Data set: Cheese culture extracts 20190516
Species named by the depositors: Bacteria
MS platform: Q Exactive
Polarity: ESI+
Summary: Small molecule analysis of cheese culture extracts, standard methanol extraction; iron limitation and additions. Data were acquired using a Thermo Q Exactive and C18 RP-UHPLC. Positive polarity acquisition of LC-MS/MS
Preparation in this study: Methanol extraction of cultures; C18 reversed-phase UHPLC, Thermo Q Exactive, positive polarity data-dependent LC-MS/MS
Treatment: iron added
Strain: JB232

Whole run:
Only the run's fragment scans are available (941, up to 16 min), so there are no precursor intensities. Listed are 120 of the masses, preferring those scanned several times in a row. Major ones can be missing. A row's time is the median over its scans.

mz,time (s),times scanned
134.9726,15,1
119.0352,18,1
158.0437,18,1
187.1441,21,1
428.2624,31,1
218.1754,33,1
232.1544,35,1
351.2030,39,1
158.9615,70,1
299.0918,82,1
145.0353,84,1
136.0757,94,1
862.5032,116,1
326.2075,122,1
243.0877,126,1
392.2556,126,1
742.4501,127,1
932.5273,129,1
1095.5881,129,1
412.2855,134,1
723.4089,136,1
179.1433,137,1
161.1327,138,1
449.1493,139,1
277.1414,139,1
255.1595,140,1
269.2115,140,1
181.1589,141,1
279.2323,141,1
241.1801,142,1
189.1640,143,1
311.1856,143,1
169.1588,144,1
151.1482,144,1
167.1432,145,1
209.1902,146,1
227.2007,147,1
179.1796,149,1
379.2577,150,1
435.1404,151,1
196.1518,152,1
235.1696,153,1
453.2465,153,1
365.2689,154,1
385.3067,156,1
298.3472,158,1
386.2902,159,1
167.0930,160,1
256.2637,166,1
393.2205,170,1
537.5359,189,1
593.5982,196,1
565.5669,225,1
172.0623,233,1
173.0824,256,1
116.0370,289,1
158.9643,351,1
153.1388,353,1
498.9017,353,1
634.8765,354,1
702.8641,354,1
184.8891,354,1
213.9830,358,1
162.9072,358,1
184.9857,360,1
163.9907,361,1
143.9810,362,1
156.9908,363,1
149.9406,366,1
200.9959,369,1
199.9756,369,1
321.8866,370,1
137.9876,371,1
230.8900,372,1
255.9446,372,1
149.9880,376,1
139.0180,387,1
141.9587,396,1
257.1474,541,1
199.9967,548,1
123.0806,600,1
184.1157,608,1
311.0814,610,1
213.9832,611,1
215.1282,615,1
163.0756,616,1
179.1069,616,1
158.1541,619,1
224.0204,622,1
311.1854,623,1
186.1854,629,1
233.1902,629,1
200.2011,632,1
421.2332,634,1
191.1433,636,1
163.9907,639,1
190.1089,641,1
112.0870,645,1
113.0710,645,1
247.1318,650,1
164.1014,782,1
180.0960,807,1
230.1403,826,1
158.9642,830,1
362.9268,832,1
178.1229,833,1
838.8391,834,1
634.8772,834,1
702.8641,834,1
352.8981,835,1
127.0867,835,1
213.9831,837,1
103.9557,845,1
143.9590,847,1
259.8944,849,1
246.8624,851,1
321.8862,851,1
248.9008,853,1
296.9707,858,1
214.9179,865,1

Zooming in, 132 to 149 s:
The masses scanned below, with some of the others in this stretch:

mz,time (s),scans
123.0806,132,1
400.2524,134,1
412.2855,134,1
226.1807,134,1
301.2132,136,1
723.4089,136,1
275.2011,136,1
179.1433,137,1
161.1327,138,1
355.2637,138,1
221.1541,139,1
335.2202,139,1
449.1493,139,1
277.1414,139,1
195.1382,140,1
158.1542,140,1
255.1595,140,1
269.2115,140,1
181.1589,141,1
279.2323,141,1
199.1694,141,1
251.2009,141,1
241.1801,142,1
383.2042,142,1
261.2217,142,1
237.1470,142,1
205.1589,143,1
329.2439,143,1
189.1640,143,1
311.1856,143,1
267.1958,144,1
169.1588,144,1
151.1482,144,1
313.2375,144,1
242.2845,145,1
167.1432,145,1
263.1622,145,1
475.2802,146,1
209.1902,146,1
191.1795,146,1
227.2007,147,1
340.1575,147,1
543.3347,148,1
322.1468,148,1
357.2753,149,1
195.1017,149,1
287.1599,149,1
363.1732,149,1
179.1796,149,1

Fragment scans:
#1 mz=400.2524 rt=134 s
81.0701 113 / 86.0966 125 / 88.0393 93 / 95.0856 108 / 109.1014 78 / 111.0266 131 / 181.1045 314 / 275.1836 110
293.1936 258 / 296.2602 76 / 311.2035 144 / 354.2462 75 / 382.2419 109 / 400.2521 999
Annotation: Tentative composition C21H38NO4S+.
Peaks: 400.2521 C21H38NO4S+ (precursor) | 382.2419 C21H36NO3S+ loss of H2O | 354.2462 C20H36NO2S+ loss of CH2O2 | 311.2035 C18H31O2S+ loss of C3H7NO2 | 293.1936 C18H29OS+ | 275.1836 C18H27S+ | 181.1045 C11H17S+ | 111.0266 C6H7S+ | 109.1014 C8H13+ | 95.0856 C7H11+ | 88.0393 C3H6NO2+ | 86.0966 C5H12N+ | 81.0701 C6H9+

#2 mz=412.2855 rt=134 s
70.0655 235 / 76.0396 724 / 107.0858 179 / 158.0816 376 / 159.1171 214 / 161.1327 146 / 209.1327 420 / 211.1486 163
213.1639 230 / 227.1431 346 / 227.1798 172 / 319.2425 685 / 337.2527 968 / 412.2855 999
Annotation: Ion formula C26H38NO3+; adduct and structure open. Class: Steroids and steroid derivatives.
Peaks: 412.2855 C26H38NO3+ (precursor) | 337.2527 C24H33O+ loss of C2H5NO2 | 319.2425 C24H31+ loss of C2H7NO3 | 227.1798 C17H23+ | 227.1431 C16H19O+ | 213.1639 C16H21+ | 211.1486 C16H19+ | 209.1327 C16H17+ | 161.1327 C12H17+ | 159.1171 C12H15+ | 158.0816 C7H12NO3+ | 107.0858 C8H11+ | 76.0396 C2H6NO2+ | 70.0655 C4H8N+

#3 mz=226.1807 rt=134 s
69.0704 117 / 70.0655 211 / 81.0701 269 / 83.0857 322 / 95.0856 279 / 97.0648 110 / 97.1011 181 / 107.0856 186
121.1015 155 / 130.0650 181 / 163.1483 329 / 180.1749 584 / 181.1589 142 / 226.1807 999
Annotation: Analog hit: FA 13:1;O2 | [M+H-H2O]+ | delta -0.9840 | +HN -O. 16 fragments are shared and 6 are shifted. That gives C13H24NO2+. The formula is firmer than the structure.
Peaks: 226.1807 C13H24NO2+ (precursor) | 181.1589 C12H21O+ loss of CH3NO | 180.1749 C12H22N+ loss of CH2O2 | 163.1483 C12H19+ loss of CH5NO2 | 121.1015 C9H13+ | 107.0856 C8H11+ | 97.1011 C7H13+ | 97.0648 C6H9O+ | 95.0856 C7H11+ | 83.0857 C6H11+ | 81.0701 C6H9+ | 70.0655 C4H8N+ | 69.0704 C5H9+

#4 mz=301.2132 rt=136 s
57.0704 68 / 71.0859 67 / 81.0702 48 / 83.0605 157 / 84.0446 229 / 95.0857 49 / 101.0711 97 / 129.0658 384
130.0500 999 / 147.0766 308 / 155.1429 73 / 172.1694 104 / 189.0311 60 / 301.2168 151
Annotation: [M+H]+ of Gln-C10:0 (C15H28N2O4); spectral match. CCCCCCCCCC(=O)NC(CCC(N)=O)C(=O)O.
Peaks: 172.1694 C10H22NO+ from *NC(=O)CCCCCCCCC | 155.1429 C10H19O+ from *C(=O)CCCCCCCCC | 147.0766 C5H11N2O3+ from *NC(CCC(N)=O)C(=O)O | 130.0500 C5H8NO3+ from *C(CCC(N)=O)C(=O)O | 129.0658 C5H9N2O2+ | 101.0711 C4H9N2O+ | 95.0857 C7H11+ | 84.0446 C4H6NO+ | 83.0605 C4H7N2+ | 81.0702 C6H9+ | 71.0859 C5H11+ from *CCCCC | 57.0704 C4H9+ from *CCCC

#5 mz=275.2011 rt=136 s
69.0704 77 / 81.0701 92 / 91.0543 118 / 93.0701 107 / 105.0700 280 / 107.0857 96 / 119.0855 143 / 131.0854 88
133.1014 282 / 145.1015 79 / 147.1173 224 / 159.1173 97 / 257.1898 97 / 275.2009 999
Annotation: Ion formula C18H27O2+; adduct and structure open. Class: Fatty Acyls.
Peaks: 275.2009 C18H27O2+ (precursor) | 257.1898 C18H25O+ loss of H2O | 159.1173 C12H15+ | 147.1173 C11H15+ | 145.1015 C11H13+ | 133.1014 C10H13+ | 131.0854 C10H11+ | 119.0855 C9H11+ | 107.0857 C8H11+ | 105.0700 C8H9+ | 93.0701 C7H9+ | 91.0543 C7H7+ | 81.0701 C6H9+ | 69.0704 C5H9+

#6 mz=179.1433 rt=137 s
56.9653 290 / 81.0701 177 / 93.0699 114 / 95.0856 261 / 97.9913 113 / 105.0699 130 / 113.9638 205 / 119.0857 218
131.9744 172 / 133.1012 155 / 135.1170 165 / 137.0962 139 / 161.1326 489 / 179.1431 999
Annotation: Ion formula C12H19O+; adduct and structure open.
Peaks: 179.1431 C12H19O+ (precursor) | 161.1326 C12H17+ loss of H2O | 137.0962 C9H13O+ loss of C3H6 | 135.1170 C10H15+ loss of C2H4O | 133.1012 C10H13+ loss of C2H6O | 119.0857 C9H11+ loss of C3H8O | 105.0699 C8H9+ loss of C4H10O | 95.0856 C7H11+ loss of C5H8O | 93.0699 C7H9+ loss of C5H10O | 81.0701 C6H9+ loss of C6H10O

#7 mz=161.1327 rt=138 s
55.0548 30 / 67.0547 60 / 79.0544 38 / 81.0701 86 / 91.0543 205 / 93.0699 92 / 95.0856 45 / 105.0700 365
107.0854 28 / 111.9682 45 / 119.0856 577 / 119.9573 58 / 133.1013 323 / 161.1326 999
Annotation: Ion formula C12H17+; adduct and structure open.
Structure candidates for C12H18O [M+H-H2O]+, most likely first: CC1(C)C2CC=C(C3(O)CC3)C1C2 0.06 | 2-ethenyl-6-ethylidenebicyclo[2.2.2]octan-2-ol, C=CC1(O)CC2CCC1C(=CC)C2 0.06 | something else 0.88
Peaks: 161.1326 C12H17+ (precursor) | 133.1013 C10H13+ loss of C2H4 | 119.0856 C9H11+ loss of C3H6 | 107.0854 C8H11+ loss of C4H6 | 105.0700 C8H9+ loss of C4H8 | 95.0856 C7H11+ loss of C5H6 | 93.0699 C7H9+ loss of C5H8 | 91.0543 C7H7+ loss of C5H10 | 81.0701 C6H9+ loss of C6H8 | 79.0544 C6H7+ loss of C6H10 | 67.0547 C5H7+ loss of C7H10 | 55.0548 C4H7+

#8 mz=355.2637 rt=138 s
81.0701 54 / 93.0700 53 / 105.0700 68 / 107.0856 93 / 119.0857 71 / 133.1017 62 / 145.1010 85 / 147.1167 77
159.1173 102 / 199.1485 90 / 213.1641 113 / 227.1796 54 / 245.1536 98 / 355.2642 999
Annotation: Ion formula C24H35O2+; adduct and structure open. Class: Steroids and steroid derivatives.
Peaks: 355.2642 C24H35O2+ (precursor) | 245.1536 C16H21O2+ | 227.1796 C17H23+ | 213.1641 C16H21+ | 199.1485 C15H19+ | 159.1173 C12H15+ | 147.1167 C11H15+ | 145.1010 C11H13+ | 133.1017 C10H13+ | 119.0857 C9H11+ | 107.0856 C8H11+ | 105.0700 C8H9+ | 93.0700 C7H9+ | 81.0701 C6H9+

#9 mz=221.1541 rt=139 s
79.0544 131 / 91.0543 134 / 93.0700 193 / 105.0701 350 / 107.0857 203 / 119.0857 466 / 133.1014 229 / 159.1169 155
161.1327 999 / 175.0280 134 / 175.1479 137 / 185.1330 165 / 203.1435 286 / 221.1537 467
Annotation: C14H21O2+; most likely C14H20O2 as [M+H]+. No structure assigned.
Peaks: 221.1537 C14H21O2+ (precursor) | 203.1435 C14H19O+ loss of H2O | 185.1330 C14H17+ loss of 2 H2O | 175.1479 C13H19+ loss of CH2O2 | 161.1327 C12H17+ loss of C2H4O2 | 159.1169 C12H15+ loss of C2H6O2 | 133.1014 C10H13+ loss of C4H8O2 | 119.0857 C9H11+ | 107.0857 C8H11+ | 105.0701 C8H9+ | 93.0700 C7H9+ | 91.0543 C7H7+ | 79.0544 C6H7+

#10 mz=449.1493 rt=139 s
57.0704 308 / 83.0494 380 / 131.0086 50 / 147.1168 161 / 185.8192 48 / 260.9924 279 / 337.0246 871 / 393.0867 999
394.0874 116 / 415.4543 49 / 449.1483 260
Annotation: [M+H]+ of C19H30O8P2; best candidate, uncertain: CC(C)(C)c1ccc(OP2(=O)OCC3(COP(=O)(O)OC3)CO2)c(C(C)(C)C)c1.
Structure candidates for C19H30O8P2 [M+H]+, most likely first: CC(C)(C)c1ccc(OP2(=O)OCC3(COP(=O)(O)OC3)CO2)c(C(C)(C)C)c1 0.52 | something else 0.48
Peaks: 449.1483 C19H31O8P2+ (precursor) | 393.0867 C15H23O8P2+ loss of C4H8 | 337.0246 C11H15O8P2+ | 260.9924 C5H11O8P2+ | 147.1168 C11H15+ | 83.0494 C5H7O+ | 57.0704 C4H9+

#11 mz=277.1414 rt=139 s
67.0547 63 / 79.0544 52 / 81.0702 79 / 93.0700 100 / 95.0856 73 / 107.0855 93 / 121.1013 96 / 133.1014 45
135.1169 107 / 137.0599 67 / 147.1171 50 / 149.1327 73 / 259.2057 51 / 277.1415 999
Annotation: C14H22NaO4+; most likely C14H22O4 as [M+Na]+. No structure assigned.
Peaks: 277.1415 C14H22NaO4+ (precursor) | 149.1327 C11H17+ | 147.1171 C11H15+ | 137.0599 C8H9O2+ | 135.1169 C10H15+ | 133.1014 C10H13+ | 121.1013 C9H13+ | 107.0855 C8H11+ | 95.0856 C7H11+ | 93.0700 C7H9+ | 81.0702 C6H9+ | 79.0544 C6H7+ | 67.0547 C5H7+

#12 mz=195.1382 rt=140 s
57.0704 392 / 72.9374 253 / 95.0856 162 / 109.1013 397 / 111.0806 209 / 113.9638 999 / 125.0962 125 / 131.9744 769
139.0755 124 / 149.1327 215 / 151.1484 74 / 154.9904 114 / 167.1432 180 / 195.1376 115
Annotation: Tentative composition C12H19O2+. Much of the strong signal is not assigned to this ion.

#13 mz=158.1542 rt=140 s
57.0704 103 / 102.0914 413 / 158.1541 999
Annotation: C9H20NO+; most likely C9H19NO as [M+H]+. No structure assigned.
Peaks: 158.1541 C9H20NO+ (precursor) | 102.0914 C5H12NO+ loss of C4H8 | 57.0704 C4H9+

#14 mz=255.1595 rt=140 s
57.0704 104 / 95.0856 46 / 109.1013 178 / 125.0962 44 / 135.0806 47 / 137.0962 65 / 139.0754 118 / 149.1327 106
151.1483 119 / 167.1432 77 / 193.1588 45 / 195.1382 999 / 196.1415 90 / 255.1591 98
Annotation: Elutes with scan 11, and the two masses fit one molecule, C14H22O4, as [M+Na]+ there and [M+H]+ here. That would make the ion C14H23O4+.
Peaks: 255.1591 C14H23O4+ (precursor) | 195.1382 C12H19O2+ loss of C2H4O2 | 193.1588 C13H21O+ loss of CH2O3 | 167.1432 C11H19O+ loss of C3H4O3 | 151.1483 C11H19+ | 149.1327 C11H17+ | 139.0754 C8H11O2+ | 137.0962 C9H13O+ | 135.0806 C9H11O+ | 125.0962 C8H13O+ | 109.1013 C8H13+ | 95.0856 C7H11+ | 57.0704 C4H9+

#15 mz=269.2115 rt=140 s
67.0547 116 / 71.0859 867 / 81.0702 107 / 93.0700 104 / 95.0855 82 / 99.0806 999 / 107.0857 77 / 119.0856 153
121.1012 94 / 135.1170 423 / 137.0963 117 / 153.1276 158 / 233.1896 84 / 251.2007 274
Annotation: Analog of FA 18:2;O; mass difference -28.0313, -C2H4. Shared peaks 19, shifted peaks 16. So [M+H]+ of C16H28O3. Probably C2H4 fewer (chain two carbons shorter); the site is not known. The link is tentative.
Peaks: 251.2007 C16H27O2+ loss of H2O | 233.1896 C16H25O+ loss of 2 H2O | 153.1276 C10H17O+ | 137.0963 C9H13O+ | 135.1170 C10H15+ | 121.1012 C9H13+ | 119.0856 C9H11+ | 107.0857 C8H11+ | 99.0806 C6H11O+ | 95.0855 C7H11+ | 93.0700 C7H9+ | 81.0702 C6H9+ | 71.0859 C5H11+ | 67.0547 C5H7+

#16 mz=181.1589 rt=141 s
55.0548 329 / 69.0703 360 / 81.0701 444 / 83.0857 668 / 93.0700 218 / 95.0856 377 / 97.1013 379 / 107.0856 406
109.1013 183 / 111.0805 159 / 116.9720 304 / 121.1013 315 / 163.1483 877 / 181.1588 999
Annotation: Ion formula C12H21O+; adduct and structure open.
Peaks: 181.1588 C12H21O+ (precursor) | 163.1483 C12H19+ loss of H2O | 121.1013 C9H13+ loss of C3H8O | 111.0805 C7H11O+ loss of C5H10 | 109.1013 C8H13+ loss of C4H8O | 107.0856 C8H11+ loss of C4H10O | 97.1013 C7H13+ loss of C5H8O | 95.0856 C7H11+ loss of C5H10O | 93.0700 C7H9+ loss of C5H12O | 83.0857 C6H11+ loss of C6H10O | 81.0701 C6H9+ | 69.0703 C5H9+ | 55.0548 C4H7+

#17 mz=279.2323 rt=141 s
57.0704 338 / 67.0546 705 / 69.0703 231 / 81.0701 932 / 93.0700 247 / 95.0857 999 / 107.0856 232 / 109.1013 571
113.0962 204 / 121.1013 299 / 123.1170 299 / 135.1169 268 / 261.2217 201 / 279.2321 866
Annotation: Ion formula C18H31O2+; adduct and structure open. Class: Fatty Acyls.
Peaks: 279.2321 C18H31O2+ (precursor) | 261.2217 C18H29O+ loss of H2O | 135.1169 C10H15+ | 123.1170 C9H15+ | 121.1013 C9H13+ | 113.0962 C7H13O+ | 109.1013 C8H13+ | 107.0856 C8H11+ | 95.0857 C7H11+ | 93.0700 C7H9+ | 81.0701 C6H9+ | 69.0703 C5H9+ | 67.0546 C5H7+ | 57.0704 C4H9+

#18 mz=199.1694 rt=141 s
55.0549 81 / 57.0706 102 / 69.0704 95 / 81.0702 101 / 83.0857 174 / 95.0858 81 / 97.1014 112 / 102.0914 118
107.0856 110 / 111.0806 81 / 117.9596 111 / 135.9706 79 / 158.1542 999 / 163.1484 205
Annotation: C12H23O2+; most likely C12H22O2 as [M+H]+. No structure assigned. Much of the strong signal is not assigned to this ion.

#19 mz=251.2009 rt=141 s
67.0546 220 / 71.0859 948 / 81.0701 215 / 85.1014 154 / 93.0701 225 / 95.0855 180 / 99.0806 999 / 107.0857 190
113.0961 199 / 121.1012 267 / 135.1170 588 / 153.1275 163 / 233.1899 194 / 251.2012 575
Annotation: Comes out with scan 15, and the two masses fit one molecule, C16H28O3, as [M+H]+ there and [M+H-H2O]+ here. That would make the ion C16H27O2+.
Peaks: 251.2012 C16H27O2+ (precursor) | 233.1899 C16H25O+ loss of H2O | 153.1275 C10H17O+ loss of C6H10O | 135.1170 C10H15+ | 121.1012 C9H13+ | 113.0961 C7H13O+ | 107.0857 C8H11+ | 99.0806 C6H11O+ | 95.0855 C7H11+ | 93.0701 C7H9+ | 85.1014 C6H13+ | 81.0701 C6H9+ | 71.0859 C5H11+ | 67.0546 C5H7+

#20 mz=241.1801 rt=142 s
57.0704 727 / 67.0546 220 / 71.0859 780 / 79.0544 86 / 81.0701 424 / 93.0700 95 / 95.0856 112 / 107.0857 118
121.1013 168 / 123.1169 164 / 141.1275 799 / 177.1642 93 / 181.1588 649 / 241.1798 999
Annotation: Ion formula C14H25O3+; adduct and structure open.
Peaks: 241.1798 C14H25O3+ (precursor) | 181.1588 C12H21O+ loss of C2H4O2 | 177.1642 C13H21+ loss of CH2O2 + H2O | 141.1275 C9H17O+ | 123.1169 C9H15+ | 121.1013 C9H13+ | 107.0857 C8H11+ | 95.0856 C7H11+ | 93.0700 C7H9+ | 81.0701 C6H9+ | 79.0544 C6H7+ | 71.0859 C5H11+ | 67.0546 C5H7+ | 57.0704 C4H9+

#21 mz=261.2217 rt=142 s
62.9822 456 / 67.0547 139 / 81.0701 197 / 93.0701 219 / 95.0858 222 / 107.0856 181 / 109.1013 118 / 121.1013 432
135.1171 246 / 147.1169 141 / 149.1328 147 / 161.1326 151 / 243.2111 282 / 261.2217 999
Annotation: Ion formula C18H29O+; adduct and structure open. Class: Fatty Acyls.
Peaks: 261.2217 C18H29O+ (precursor) | 243.2111 C18H27+ loss of H2O | 161.1326 C12H17+ | 149.1328 C11H17+ | 147.1169 C11H15+ | 135.1171 C10H15+ | 121.1013 C9H13+ | 109.1013 C8H13+ | 107.0856 C8H11+ | 95.0858 C7H11+ | 93.0701 C7H9+ | 81.0701 C6H9+ | 67.0547 C5H7+

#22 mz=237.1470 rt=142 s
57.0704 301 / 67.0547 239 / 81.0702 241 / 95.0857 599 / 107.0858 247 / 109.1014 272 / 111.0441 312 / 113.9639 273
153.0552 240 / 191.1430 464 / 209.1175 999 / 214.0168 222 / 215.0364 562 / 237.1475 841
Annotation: Tentative composition C12H22NaO3+. This ion alone may not settle the call.

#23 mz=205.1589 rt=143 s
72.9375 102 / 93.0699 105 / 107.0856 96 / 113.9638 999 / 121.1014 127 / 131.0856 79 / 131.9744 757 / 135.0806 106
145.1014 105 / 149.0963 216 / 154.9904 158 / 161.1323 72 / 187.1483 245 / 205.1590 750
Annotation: Ion formula C14H21O+; adduct and structure open. Much of the strong signal is not assigned to this ion.

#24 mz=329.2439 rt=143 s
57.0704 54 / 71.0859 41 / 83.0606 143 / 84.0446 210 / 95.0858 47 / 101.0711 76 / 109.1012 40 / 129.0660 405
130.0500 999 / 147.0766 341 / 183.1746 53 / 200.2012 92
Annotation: C17H32N2O4, [M+H]+, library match (level 2). SMILES CCCCCCCCCCCC(=O)NC(CCC(N)=O)C(=O)O Branching and double-bond position are not determined by this spectrum.
Peaks: 200.2012 C12H26NO+ | 183.1746 C12H23O+ | 147.0766 C5H11N2O3+ | 130.0500 C5H8NO3+ | 129.0660 C5H9N2O2+ | 109.1012 C8H13+ | 101.0711 C4H9N2O+ | 95.0858 C7H11+ | 84.0446 C4H6NO+ | 83.0606 C4H7N2+ | 71.0859 C5H11+ | 57.0704 C4H9+

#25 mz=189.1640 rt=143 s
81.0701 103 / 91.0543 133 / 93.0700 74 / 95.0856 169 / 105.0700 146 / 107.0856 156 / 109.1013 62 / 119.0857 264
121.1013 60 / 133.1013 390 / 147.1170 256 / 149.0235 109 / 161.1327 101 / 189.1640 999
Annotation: Ion formula C14H21+; adduct and structure open.
Peaks: 189.1640 C14H21+ (precursor) | 161.1327 C12H17+ loss of C2H4 | 147.1170 C11H15+ loss of C3H6 | 133.1013 C10H13+ loss of C4H8 | 121.1013 C9H13+ loss of C5H8 | 119.0857 C9H11+ loss of C5H10 | 109.1013 C8H13+ loss of C6H8 | 107.0856 C8H11+ loss of C6H10 | 105.0700 C8H9+ loss of C6H12 | 95.0856 C7H11+ loss of C7H10 | 93.0700 C7H9+ loss of C7H12 | 91.0543 C7H7+ loss of C7H14 | 81.0701 C6H9+

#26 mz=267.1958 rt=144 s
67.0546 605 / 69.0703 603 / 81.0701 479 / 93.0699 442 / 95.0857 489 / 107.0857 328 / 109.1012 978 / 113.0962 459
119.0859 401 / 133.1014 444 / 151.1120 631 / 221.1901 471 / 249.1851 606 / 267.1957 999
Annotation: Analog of FA 18:3;O; mass difference -28.0313, -C2H4. (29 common, 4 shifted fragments) That gives C16H26O3 ([M+H]+). Likely change: C2H4 fewer (chain two carbons shorter). Treat the relationship as a lead only.
Peaks: 267.1957 C16H27O3+ (precursor) | 249.1851 C16H25O2+ loss of H2O | 151.1120 C10H15O+ | 133.1014 C10H13+ | 119.0859 C9H11+ | 113.0962 C7H13O+ | 109.1012 C8H13+ | 107.0857 C8H11+ | 95.0857 C7H11+ | 93.0699 C7H9+ | 81.0701 C6H9+ | 69.0703 C5H9+ | 67.0546 C5H7+

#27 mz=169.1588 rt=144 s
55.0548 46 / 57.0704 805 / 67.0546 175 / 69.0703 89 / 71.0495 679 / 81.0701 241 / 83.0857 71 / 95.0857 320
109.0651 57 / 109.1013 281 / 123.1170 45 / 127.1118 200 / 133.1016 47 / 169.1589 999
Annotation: Ion formula C11H21O+; adduct and structure open.
Peaks: 169.1589 C11H21O+ (precursor) | 127.1118 C8H15O+ loss of C3H6 | 123.1170 C9H15+ loss of C2H6O | 109.1013 C8H13+ loss of C3H8O | 95.0857 C7H11+ loss of C4H10O | 83.0857 C6H11+ loss of C5H10O | 81.0701 C6H9+ loss of C5H12O | 71.0495 C4H7O+ loss of C7H14 | 69.0703 C5H9+ | 67.0546 C5H7+ | 57.0704 C4H9+ | 55.0548 C4H7+

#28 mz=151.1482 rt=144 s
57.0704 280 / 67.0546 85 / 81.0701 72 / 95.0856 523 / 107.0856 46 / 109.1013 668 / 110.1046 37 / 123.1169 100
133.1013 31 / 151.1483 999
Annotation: Ion formula C11H19+; adduct and structure open.
Peaks: 151.1483 C11H19+ (precursor) | 123.1169 C9H15+ loss of C2H4 | 109.1013 C8H13+ loss of C3H6 | 107.0856 C8H11+ loss of C3H8 | 95.0856 C7H11+ loss of C4H8 | 81.0701 C6H9+ loss of C5H10 | 67.0546 C5H7+ loss of C6H12 | 57.0704 C4H9+ loss of C7H10

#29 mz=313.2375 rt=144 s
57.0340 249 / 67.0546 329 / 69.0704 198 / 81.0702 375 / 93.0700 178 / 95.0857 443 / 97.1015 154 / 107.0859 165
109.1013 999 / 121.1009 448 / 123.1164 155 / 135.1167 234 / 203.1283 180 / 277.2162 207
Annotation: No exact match. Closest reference: FA 18:2;O ([M+H]+ 297.2424), shifted by +15.9949 (+O). 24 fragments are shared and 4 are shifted. Ion C18H33O4+, neutral C18H32O4. Treat the relationship as a lead only.
Peaks: 277.2162 C18H29O2+ loss of 2 H2O | 135.1167 C10H15+ | 123.1164 C9H15+ | 121.1009 C9H13+ | 109.1013 C8H13+ | 107.0859 C8H11+ | 97.1015 C7H13+ | 95.0857 C7H11+ | 93.0700 C7H9+ | 81.0702 C6H9+ | 69.0704 C5H9+ | 67.0546 C5H7+

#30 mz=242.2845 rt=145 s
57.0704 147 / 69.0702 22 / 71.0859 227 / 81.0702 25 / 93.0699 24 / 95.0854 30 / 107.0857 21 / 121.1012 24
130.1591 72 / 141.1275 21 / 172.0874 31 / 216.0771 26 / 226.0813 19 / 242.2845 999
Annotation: Ion formula C16H36N+; adduct and structure open. Class: Organonitrogen compounds.
Peaks: 242.2845 C16H36N+ (precursor) | 130.1591 C8H20N+ | 71.0859 C5H11+ | 69.0702 C5H9+ | 57.0704 C4H9+

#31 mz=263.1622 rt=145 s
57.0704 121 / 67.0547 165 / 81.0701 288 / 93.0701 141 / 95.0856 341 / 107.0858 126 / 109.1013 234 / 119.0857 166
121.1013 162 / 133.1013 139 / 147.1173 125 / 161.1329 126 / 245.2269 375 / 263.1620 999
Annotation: Tentative composition C14H24NaO3+.
Peaks: 263.1620 C14H24NaO3+ (precursor) | 161.1329 C12H17+ | 147.1173 C11H15+ | 133.1013 C10H13+ | 121.1013 C9H13+ | 119.0857 C9H11+ | 109.1013 C8H13+ | 107.0858 C8H11+ | 95.0856 C7H11+ | 93.0701 C7H9+ | 81.0701 C6H9+ | 67.0547 C5H7+ | 57.0704 C4H9+

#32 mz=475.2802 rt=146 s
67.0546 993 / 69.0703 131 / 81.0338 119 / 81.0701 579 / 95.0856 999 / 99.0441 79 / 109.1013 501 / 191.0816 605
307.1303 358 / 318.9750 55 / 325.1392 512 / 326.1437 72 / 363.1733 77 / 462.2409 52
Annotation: Candidate ion formulas, none certain: C26H39N2O6+ 0.47. Small ions: 109.1013 C8H13+, 99.0441 C5H7O2+, 95.0856 C7H11+, 81.0701 C6H9+, 81.0338 C5H5O+, 69.0703 C5H9+, 67.0546 C5H7+.

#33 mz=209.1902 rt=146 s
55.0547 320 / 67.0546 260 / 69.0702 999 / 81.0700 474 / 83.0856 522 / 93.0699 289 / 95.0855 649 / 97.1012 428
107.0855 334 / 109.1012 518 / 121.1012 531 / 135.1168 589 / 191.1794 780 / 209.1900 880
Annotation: Ion formula C14H25O+; adduct and structure open. Class: Fatty Acyls.
Peaks: 209.1900 C14H25O+ (precursor) | 191.1794 C14H23+ loss of H2O | 135.1168 C10H15+ loss of C4H10O | 121.1012 C9H13+ loss of C5H12O | 109.1012 C8H13+ | 107.0855 C8H11+ | 97.1012 C7H13+ | 95.0855 C7H11+ | 93.0699 C7H9+ | 83.0856 C6H11+ | 81.0700 C6H9+ | 69.0702 C5H9+ | 67.0546 C5H7+ | 55.0547 C4H7+

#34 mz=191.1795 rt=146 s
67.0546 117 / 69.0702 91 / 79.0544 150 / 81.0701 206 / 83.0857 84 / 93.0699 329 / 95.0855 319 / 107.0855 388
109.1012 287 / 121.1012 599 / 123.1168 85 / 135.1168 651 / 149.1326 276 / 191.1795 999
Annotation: Ion formula C14H23+; adduct and structure open.
Peaks: 191.1795 C14H23+ (precursor) | 149.1326 C11H17+ loss of C3H6 | 135.1168 C10H15+ loss of C4H8 | 123.1168 C9H15+ loss of C5H8 | 121.1012 C9H13+ loss of C5H10 | 109.1012 C8H13+ loss of C6H10 | 107.0855 C8H11+ loss of C6H12 | 95.0855 C7H11+ loss of C7H12 | 93.0699 C7H9+ loss of C7H14 | 83.0857 C6H11+ | 81.0701 C6H9+ | 79.0544 C6H7+ | 69.0702 C5H9+ | 67.0546 C5H7+

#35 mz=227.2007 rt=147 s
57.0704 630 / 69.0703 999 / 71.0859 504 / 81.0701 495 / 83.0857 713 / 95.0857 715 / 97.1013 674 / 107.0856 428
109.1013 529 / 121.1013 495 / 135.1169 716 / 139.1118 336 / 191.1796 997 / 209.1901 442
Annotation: Ion formula C14H27O2+; adduct and structure open.
Peaks: 209.1901 C14H25O+ loss of H2O | 191.1796 C14H23+ loss of 2 H2O | 139.1118 C9H15O+ loss of C5H12O | 121.1013 C9H13+ | 109.1013 C8H13+ | 107.0856 C8H11+ | 97.1013 C7H13+ | 95.0857 C7H11+ | 83.0857 C6H11+ | 81.0701 C6H9+ | 71.0859 C5H11+ | 69.0703 C5H9+ | 57.0704 C4H9+

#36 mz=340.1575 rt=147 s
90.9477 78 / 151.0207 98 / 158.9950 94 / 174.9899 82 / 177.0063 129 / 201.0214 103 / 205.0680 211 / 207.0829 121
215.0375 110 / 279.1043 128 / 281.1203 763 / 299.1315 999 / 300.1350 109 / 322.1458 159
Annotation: Reads as iron adduct ion (FeC17H29N2Na+).

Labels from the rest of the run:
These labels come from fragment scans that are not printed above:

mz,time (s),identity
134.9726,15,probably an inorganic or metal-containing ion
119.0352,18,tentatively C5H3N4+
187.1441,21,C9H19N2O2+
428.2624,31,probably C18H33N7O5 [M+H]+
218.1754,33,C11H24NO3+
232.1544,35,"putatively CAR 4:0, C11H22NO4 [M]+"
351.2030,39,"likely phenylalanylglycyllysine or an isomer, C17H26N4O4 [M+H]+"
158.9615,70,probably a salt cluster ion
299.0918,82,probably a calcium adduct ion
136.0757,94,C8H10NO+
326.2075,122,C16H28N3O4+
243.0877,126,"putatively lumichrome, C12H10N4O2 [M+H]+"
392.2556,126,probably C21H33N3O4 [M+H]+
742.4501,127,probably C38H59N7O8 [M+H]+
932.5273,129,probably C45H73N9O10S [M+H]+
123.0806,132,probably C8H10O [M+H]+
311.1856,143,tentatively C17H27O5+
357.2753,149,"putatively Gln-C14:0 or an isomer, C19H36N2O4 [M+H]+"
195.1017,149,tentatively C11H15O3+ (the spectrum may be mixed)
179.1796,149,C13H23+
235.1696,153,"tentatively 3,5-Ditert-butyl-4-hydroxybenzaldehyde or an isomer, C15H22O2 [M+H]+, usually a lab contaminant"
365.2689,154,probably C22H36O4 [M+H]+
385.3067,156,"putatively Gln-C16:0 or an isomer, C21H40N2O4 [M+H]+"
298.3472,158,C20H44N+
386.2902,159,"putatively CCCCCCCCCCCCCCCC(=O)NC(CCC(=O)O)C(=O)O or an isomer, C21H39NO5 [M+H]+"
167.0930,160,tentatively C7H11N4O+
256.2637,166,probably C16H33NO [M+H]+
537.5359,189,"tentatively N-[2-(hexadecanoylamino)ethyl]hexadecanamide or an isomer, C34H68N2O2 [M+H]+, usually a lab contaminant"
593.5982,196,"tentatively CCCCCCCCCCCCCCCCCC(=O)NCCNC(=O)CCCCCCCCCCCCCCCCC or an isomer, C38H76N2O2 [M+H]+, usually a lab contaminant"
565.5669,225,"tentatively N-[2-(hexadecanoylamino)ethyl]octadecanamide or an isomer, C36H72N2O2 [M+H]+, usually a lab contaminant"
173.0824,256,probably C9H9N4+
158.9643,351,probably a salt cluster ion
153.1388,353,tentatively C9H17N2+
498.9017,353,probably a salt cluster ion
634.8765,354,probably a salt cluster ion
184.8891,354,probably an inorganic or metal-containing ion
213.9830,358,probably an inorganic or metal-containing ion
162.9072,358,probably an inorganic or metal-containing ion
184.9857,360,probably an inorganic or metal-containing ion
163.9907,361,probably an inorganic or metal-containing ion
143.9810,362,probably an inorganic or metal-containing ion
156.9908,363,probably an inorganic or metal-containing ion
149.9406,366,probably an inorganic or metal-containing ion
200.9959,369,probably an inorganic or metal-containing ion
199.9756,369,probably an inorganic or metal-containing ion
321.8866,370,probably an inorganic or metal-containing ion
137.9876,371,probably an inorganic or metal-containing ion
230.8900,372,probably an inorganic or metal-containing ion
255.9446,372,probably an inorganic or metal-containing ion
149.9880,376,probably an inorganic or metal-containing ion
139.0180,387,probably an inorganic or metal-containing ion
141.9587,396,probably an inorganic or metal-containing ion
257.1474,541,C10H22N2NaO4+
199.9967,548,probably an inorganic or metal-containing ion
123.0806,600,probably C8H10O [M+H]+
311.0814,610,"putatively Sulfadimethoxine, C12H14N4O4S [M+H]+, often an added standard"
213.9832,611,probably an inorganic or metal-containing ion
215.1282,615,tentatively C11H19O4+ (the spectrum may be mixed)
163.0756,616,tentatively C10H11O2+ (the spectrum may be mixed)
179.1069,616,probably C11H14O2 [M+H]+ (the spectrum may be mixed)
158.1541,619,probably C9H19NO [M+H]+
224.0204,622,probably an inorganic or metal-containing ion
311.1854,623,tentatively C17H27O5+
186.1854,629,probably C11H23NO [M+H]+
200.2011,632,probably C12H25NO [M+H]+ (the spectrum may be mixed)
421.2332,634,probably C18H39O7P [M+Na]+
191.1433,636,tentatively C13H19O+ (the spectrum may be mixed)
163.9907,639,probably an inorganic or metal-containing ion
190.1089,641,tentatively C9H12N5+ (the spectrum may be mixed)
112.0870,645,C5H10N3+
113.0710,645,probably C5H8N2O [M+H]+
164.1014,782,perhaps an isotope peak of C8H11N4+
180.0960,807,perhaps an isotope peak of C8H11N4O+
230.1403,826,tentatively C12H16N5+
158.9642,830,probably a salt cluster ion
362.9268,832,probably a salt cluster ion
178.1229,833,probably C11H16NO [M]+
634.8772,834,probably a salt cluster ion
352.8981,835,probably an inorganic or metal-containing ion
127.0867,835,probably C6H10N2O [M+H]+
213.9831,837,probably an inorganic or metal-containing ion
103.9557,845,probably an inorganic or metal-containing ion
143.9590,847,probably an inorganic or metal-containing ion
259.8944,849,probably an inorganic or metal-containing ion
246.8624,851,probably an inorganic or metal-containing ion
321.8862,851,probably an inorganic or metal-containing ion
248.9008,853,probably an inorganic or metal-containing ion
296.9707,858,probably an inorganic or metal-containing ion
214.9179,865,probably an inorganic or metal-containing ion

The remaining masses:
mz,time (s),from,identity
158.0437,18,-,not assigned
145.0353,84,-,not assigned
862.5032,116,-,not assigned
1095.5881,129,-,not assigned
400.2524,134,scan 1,tentatively C21H38NO4S+
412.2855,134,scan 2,C26H38NO3+
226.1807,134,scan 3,C13H24NO2+
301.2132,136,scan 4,"putatively Gln-C10:0, C15H28N2O4 [M+H]+"
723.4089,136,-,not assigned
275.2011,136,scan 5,C18H27O2+
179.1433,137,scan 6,C12H19O+
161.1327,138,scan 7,C12H17+
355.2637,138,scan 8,C24H35O2+
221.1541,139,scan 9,probably C14H20O2 [M+H]+
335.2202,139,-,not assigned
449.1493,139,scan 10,"tentatively CC(C)(C)c1ccc(OP2(=O)OCC3(COP(=O)(O)OC3)CO2)c(C(C)(C)C)c1, C19H30O8P2 [M+H]+, usually a lab contaminant"
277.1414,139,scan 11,probably C14H22O4 [M+Na]+
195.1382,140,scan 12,tentatively C12H19O2+ (the spectrum may be mixed)
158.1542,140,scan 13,probably C9H19NO [M+H]+
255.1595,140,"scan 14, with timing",probably [M+H]+ of the molecule that gives 277.1414 (C14H22O4)
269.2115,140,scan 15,probably C16H28O3 [M+H]+
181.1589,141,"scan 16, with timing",probably [M+H-H2O]+ of the molecule that gives 199.1694 (C12H22O2)
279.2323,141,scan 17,C18H31O2+
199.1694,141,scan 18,probably C12H22O2 [M+H]+ (the spectrum may be mixed)
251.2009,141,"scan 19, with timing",probably [M+H-H2O]+ of the molecule that gives 269.2115 (C16H28O3)
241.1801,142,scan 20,C14H25O3+
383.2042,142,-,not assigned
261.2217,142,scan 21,C18H29O+
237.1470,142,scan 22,tentatively C12H22NaO3+
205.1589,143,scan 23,probably C14H21O+ (the spectrum may be mixed)
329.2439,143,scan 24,"putatively CCCCCCCCCCCC(=O)NC(CCC(N)=O)C(=O)O or an isomer, C17H32N2O4 [M+H]+"
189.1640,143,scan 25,C14H21+
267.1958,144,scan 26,probably C16H26O3 [M+H]+
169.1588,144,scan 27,C11H21O+
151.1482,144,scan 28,C11H19+
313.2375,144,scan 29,probably C18H32O4 [M+H]+
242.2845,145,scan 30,C16H36N+
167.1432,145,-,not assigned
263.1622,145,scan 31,tentatively C14H24NaO3+
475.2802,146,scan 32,not assigned
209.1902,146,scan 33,C14H25O+
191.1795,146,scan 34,C14H23+
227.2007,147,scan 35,C14H27O2+
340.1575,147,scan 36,probably an iron adduct ion
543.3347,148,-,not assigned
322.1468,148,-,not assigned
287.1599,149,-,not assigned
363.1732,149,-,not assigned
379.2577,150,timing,probably [M+Na]+ of the molecule that gives 357.2753 (putatively Gln-C14:0 or an isomer)
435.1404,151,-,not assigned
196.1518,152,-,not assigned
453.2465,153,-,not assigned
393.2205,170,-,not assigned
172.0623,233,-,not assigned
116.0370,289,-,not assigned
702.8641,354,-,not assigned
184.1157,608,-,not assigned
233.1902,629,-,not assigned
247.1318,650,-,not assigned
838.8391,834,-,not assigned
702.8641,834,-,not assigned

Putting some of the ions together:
- At 139 s, 2 masses probably come from one molecule, C14H22O4: 277.1414 [M+Na]+ and 255.1595 [M+H]+.
- At 140 s, 2 masses probably come from one molecule, C16H28O3: 269.2115 [M+H]+ and 251.2009 [M+H-H2O]+.
- At 141 s, 2 masses probably come from one molecule, C12H22O2: 199.1694 [M+H]+ and 181.1589 [M+H-H2O]+.
- At 149 s, 2 masses probably come from one molecule, putatively Gln-C14:0 or an isomer (C19H36N2O4): 357.2753 [M+H]+ and 379.2577 [M+Na]+.